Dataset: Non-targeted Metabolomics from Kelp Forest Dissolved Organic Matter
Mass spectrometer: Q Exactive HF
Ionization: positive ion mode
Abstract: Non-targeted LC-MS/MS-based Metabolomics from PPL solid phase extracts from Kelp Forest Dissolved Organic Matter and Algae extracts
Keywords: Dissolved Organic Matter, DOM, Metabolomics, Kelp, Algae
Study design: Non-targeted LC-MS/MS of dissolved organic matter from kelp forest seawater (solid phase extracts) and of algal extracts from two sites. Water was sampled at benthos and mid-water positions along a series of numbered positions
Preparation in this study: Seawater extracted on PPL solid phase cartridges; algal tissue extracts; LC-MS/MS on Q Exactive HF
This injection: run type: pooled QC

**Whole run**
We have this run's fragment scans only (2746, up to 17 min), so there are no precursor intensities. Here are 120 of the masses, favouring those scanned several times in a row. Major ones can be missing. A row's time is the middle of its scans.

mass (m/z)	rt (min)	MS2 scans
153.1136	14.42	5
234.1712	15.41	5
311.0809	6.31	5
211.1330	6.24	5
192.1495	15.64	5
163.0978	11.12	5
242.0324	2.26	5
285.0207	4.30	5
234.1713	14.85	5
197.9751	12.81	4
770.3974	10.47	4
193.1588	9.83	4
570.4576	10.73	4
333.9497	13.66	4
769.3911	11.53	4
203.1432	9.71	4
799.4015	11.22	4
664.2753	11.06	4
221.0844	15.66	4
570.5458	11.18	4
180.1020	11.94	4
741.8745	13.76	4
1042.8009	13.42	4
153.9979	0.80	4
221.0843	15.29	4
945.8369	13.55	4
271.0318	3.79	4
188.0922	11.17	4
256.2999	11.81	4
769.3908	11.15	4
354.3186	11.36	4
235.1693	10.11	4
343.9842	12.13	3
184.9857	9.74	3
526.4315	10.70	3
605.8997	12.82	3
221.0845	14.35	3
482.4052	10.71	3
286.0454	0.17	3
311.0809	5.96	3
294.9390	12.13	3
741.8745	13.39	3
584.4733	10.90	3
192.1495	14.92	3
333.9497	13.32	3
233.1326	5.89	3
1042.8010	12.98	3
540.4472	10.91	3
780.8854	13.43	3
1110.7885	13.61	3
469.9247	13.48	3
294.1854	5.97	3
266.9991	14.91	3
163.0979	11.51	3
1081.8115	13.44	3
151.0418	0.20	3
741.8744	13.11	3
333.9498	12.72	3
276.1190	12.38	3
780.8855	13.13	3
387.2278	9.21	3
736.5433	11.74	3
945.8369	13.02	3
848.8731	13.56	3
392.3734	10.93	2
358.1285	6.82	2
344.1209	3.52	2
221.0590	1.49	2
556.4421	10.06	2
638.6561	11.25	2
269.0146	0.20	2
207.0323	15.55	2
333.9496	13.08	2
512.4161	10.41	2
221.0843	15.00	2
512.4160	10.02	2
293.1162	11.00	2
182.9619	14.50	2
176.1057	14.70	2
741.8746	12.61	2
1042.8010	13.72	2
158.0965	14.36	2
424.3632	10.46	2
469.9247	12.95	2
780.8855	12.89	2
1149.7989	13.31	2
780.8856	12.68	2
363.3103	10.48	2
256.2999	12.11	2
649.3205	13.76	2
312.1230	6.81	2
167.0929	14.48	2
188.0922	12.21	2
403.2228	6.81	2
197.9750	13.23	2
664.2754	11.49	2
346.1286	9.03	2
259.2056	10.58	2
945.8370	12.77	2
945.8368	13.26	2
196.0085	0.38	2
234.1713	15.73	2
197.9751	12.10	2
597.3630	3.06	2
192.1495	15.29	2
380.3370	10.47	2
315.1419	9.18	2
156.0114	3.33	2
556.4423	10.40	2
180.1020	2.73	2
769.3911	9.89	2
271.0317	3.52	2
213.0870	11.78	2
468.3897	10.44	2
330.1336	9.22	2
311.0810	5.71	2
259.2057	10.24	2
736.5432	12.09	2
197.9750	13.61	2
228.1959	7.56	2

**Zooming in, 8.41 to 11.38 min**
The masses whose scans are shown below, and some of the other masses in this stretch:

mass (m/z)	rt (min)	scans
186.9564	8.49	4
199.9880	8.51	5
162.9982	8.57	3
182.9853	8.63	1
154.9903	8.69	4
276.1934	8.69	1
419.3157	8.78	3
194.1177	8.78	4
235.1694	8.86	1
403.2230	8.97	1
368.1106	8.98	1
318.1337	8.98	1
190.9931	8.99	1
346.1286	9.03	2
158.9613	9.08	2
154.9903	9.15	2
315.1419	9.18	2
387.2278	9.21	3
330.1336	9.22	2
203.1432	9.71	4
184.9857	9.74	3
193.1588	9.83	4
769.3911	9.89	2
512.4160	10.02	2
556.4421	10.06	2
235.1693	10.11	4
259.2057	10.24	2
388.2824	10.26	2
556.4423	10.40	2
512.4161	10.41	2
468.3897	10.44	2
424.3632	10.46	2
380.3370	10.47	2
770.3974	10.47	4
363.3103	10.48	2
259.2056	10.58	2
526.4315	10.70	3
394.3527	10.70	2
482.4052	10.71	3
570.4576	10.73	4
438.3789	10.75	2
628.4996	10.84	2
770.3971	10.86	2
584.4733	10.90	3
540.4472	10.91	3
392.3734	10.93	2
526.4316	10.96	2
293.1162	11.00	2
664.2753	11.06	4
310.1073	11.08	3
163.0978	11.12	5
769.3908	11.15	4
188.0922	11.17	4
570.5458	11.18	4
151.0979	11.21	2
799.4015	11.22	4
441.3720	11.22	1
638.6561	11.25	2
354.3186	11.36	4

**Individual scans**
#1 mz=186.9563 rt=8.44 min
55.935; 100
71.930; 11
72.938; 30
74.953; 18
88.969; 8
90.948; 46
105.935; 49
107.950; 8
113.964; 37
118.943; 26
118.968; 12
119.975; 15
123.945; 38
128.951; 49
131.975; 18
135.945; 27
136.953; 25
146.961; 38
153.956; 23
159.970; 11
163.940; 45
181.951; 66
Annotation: Reads as inorganic or metal-containing ion. Estimated probability 0.80.

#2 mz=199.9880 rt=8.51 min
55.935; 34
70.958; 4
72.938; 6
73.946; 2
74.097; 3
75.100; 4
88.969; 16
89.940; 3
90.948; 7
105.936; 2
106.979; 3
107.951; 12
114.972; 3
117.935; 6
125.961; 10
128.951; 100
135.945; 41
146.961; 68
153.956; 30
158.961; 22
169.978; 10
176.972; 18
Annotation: Reads as inorganic or metal-containing ion. Estimated probability 0.80.

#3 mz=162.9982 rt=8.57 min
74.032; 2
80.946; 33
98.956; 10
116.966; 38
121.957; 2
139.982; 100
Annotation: Reads as inorganic or metal-containing ion. Estimated probability 0.80.

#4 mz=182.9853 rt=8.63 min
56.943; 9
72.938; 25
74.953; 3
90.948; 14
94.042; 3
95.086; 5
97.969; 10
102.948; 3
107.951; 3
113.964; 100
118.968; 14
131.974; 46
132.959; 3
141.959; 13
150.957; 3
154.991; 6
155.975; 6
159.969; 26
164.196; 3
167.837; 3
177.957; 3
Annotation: Reads as inorganic or metal-containing ion. Estimated probability 0.80.

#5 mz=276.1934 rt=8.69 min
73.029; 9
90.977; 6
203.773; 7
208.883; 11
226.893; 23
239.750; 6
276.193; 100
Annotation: The ion is C15H27NNaO2+. This ion alone may not settle the call.

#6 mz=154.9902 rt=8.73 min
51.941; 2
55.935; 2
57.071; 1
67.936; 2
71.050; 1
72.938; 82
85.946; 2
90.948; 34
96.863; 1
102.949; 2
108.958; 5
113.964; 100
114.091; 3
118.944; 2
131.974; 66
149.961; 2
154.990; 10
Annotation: Reads as inorganic or metal-containing ion. Estimated probability 0.80.

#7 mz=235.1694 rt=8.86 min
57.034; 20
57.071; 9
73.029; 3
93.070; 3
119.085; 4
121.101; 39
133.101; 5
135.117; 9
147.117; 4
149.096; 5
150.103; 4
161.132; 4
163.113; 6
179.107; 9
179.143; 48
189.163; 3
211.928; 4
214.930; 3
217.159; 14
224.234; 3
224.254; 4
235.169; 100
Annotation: Likely formula C15H22O2 ([M+H]+, ion C15H23O2+). Estimated probability 0.89.
Annotated peaks:
- 57.034 C3H5O+
- 57.071 C4H9+
- 73.029 C3H5O2+
- 93.070 C7H9+
- 119.085 C9H11+
- 121.101 C9H13+
- 133.101 C10H13+
- 135.117 C10H15+
- 147.117 C11H15+ loss of C4H8O2
- 149.096 C10H13O+ loss of C5H10O
- 161.132 C12H17+ loss of C3H6O2
- 163.113 C11H15O+ loss of C4H8O
- 179.107 C11H15O2+ loss of C4H8
- 179.143 C12H19O+ loss of C3H4O
- 217.159 C15H21O+ loss of H2O
- 235.169 C15H23O2+ precursor

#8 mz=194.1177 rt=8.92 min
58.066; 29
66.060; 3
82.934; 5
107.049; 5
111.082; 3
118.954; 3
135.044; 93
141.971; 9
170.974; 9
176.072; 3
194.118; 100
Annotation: [M]+ of C11H16NO2; best candidate, uncertain: (4-carboxyphenyl)methyl-trimethylazanium, C[N+](C)(C)Cc1ccc(C(=O)O)cc1. Estimated probability 0.56.
Structure candidates for C11H16NO2 [M]+, most likely first:
- (4-carboxyphenyl)methyl-trimethylazanium, C[N+](C)(C)Cc1ccc(C(=O)O)cc1 0.56
- (3-carboxyphenyl)methyl-trimethylazanium, C[N+](C)(C)Cc1cccc(C(=O)O)c1 0.06
- other 0.38
Annotated peaks:
- 58.066 C3H8N+
- 107.049 C7H7O+ loss of C4H9NO
- 135.044 C8H7O2+ loss of C3H9N
- 194.118 C11H16NO2+ precursor

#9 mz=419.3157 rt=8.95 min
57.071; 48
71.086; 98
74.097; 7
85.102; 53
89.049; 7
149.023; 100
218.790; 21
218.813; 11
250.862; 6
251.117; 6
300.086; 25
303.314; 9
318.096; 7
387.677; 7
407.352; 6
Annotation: Likely formula C26H42O4 ([M+H]+, ion C26H43O4+). This scan alone may not settle the call. Estimated probability 0.93.
Annotated peaks:
- 57.071 C4H9+
- 71.086 C5H11+
- 85.102 C6H13+
- 149.023 C8H5O3+

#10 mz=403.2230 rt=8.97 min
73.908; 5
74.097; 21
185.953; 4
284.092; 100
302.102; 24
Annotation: Best ion formula, uncertain: C22H31N2O5+. Some main peaks are unassigned, so the spectrum may be mixed.

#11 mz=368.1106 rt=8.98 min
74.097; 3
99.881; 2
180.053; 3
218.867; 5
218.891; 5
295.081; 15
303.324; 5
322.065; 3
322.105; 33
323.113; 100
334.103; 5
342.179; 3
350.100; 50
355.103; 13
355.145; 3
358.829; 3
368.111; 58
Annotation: Mass differences fit H2O to 350.100, CH2O2 to 322.105. No confident formula. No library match.

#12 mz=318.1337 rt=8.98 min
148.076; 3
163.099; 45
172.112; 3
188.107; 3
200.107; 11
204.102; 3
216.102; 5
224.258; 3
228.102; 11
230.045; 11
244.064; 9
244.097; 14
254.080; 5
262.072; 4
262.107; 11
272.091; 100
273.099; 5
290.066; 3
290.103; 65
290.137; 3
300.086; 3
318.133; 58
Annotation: Likely formula C17H19NO5 ([M+H]+, ion C17H20NO5+). Estimated probability 0.83.
Annotated peaks:
- 163.099 C10H13NO+•
- 200.107 C13H14NO+
- 216.102 C13H14NO2+
- 228.102 C14H14NO2+ loss of C3H6O3
- 230.045 C12H8NO4+ loss of C5H12O
- 244.097 C14H14NO3+ loss of C3H6O2
- 262.107 C14H16NO4+ loss of C3H4O
- 272.091 C15H14NO4+ loss of C2H6O
- 290.103 C15H16NO5+ loss of C2H4
- 318.133 C17H20NO5+ precursor

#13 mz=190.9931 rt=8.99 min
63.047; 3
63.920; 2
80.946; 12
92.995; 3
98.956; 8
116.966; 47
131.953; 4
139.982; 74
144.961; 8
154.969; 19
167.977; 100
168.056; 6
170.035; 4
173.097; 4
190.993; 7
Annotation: Reads as inorganic or metal-containing ion. Estimated probability 0.80.

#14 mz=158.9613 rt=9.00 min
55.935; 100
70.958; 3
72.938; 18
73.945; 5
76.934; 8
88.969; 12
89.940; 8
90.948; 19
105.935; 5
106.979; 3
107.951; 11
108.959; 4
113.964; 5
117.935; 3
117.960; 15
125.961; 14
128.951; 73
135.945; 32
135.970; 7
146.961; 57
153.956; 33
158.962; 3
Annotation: Reads as salt cluster ion. Estimated probability 0.80.

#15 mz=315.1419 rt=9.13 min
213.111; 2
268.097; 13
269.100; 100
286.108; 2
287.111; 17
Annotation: Mass differences fit C2H4 to 287.111, C2H6O to 269.100. Candidate ion formulas, none certain: C13H24NaO7+ 0.11. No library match.

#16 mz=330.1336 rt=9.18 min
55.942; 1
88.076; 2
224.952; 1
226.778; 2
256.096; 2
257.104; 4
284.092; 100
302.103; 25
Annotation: Likely formula C18H19NO5 ([M+H]+, ion C18H20NO5+). Estimated probability 0.90.
Annotated peaks:
- 284.092 C16H14NO4+ loss of C2H6O
- 302.103 C16H16NO5+ loss of C2H4

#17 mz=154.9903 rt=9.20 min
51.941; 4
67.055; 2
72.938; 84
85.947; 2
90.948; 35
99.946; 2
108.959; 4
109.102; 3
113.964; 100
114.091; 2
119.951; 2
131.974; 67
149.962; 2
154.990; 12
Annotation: Reads as inorganic or metal-containing ion. Estimated probability 0.80.

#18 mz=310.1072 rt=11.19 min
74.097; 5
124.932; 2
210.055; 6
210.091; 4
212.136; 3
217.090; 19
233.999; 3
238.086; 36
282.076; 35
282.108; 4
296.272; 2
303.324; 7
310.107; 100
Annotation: Mass differences fit C2H4 to 282.076. Low-mass fragments fit 74.097 C4H12N+. Candidate ion formulas, none certain: C10H20N3O6S+ 0.09. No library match.

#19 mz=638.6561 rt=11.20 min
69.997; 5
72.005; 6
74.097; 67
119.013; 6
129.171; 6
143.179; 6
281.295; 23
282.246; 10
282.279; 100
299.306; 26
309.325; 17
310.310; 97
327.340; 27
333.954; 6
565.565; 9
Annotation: Low-mass fragments fit 143.179 C10H23+, 74.097 C4H12N+. No confident formula. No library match.

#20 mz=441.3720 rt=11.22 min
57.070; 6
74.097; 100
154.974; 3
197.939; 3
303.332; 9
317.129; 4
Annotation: Low-mass fragments fit 74.097 C4H12N+, 57.070 C4H9+. No confident formula. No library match.

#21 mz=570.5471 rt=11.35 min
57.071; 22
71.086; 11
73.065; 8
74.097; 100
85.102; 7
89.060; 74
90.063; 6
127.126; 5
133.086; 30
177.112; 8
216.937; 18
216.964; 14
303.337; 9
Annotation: Best ion formula, uncertain: C35H72NO4+. Estimated probability 0.51.
Annotated peaks:
- 57.071 C4H9+
- 71.086 C5H11+
- 73.065 C4H9O+
- 74.097 C4H12N+
- 85.102 C6H13+

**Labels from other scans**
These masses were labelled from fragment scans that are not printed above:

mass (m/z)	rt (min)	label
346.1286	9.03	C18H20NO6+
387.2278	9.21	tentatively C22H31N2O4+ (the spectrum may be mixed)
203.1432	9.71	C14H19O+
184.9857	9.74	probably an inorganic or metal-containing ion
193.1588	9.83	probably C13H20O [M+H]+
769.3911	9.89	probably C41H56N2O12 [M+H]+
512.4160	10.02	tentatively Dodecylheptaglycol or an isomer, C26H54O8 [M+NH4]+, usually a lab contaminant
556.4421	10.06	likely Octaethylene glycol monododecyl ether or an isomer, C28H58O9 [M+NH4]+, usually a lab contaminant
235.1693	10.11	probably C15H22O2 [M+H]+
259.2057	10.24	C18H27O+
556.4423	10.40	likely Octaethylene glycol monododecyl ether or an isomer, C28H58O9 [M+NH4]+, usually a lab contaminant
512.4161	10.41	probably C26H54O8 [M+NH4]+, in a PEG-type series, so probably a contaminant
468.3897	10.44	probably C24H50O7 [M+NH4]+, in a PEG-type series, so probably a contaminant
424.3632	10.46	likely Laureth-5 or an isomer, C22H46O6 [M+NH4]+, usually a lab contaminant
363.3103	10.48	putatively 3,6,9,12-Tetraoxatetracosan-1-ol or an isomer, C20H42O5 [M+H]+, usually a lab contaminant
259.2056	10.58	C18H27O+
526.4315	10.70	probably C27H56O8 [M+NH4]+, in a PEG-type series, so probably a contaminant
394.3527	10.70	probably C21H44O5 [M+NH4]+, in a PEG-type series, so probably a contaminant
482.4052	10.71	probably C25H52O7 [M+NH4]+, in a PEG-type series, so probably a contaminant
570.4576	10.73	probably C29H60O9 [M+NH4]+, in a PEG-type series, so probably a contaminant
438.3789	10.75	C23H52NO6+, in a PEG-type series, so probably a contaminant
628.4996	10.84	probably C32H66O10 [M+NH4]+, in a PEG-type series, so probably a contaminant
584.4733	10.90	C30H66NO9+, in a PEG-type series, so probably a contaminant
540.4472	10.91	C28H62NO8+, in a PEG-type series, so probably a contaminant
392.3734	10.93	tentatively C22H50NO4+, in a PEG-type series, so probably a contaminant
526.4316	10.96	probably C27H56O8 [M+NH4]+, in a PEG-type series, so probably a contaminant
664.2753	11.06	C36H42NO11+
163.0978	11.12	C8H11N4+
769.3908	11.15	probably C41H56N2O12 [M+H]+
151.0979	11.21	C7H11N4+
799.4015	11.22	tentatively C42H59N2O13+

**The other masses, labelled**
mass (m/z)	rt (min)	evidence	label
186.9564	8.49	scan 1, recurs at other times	probably an inorganic or metal-containing ion (perhaps background, or a peak's tail)
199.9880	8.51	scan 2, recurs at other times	probably an inorganic or metal-containing ion (perhaps background, or a peak's tail)
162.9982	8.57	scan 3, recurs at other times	probably an inorganic or metal-containing ion (perhaps background, or a peak's tail)
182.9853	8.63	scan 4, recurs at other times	probably an inorganic or metal-containing ion (perhaps background, or a peak's tail)
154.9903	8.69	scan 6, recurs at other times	probably an inorganic or metal-containing ion (perhaps background, or a peak's tail)
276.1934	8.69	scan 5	probably C15H27NNaO2+
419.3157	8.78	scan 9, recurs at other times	probably C26H42O4 [M+H]+ (perhaps background, or a peak's tail)
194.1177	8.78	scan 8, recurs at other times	tentatively (4-carboxyphenyl)methyl-trimethylazanium, C11H16NO2 [M]+, usually a lab contaminant (perhaps background, or a peak's tail)
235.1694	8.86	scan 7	probably C15H22O2 [M+H]+
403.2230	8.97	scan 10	tentatively C22H31N2O5+ (the spectrum may be mixed)
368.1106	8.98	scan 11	unassigned
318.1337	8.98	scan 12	probably C17H19NO5 [M+H]+
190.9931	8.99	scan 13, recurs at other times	probably an inorganic or metal-containing ion (perhaps background, or a peak's tail)
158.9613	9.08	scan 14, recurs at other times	probably a salt cluster ion (perhaps background, or a peak's tail)
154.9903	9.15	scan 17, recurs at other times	probably an inorganic or metal-containing ion (perhaps background, or a peak's tail)
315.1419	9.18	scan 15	unassigned
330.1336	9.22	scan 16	probably C18H19NO5 [M+H]+
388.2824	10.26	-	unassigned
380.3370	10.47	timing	probably [M+NH4]+ of the molecule that gives 363.3103 (putatively 3,6,9,12-Tetraoxatetracosan-1-ol or an isomer), usually a lab contaminant
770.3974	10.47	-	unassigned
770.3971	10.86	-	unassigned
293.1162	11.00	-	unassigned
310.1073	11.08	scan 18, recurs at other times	unassigned (perhaps background, or a peak's tail)
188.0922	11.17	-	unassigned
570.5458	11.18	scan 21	tentatively C35H72NO4+
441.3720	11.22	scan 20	unassigned
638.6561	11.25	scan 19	unassigned
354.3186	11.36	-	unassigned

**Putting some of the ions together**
- At 10.48 min, 2 masses probably come from one molecule, putatively 3,6,9,12-Tetraoxatetracosan-1-ol or an isomer (C20H42O5), usually a lab contaminant: 363.3103 [M+H]+ and 380.3370 [M+NH4]+.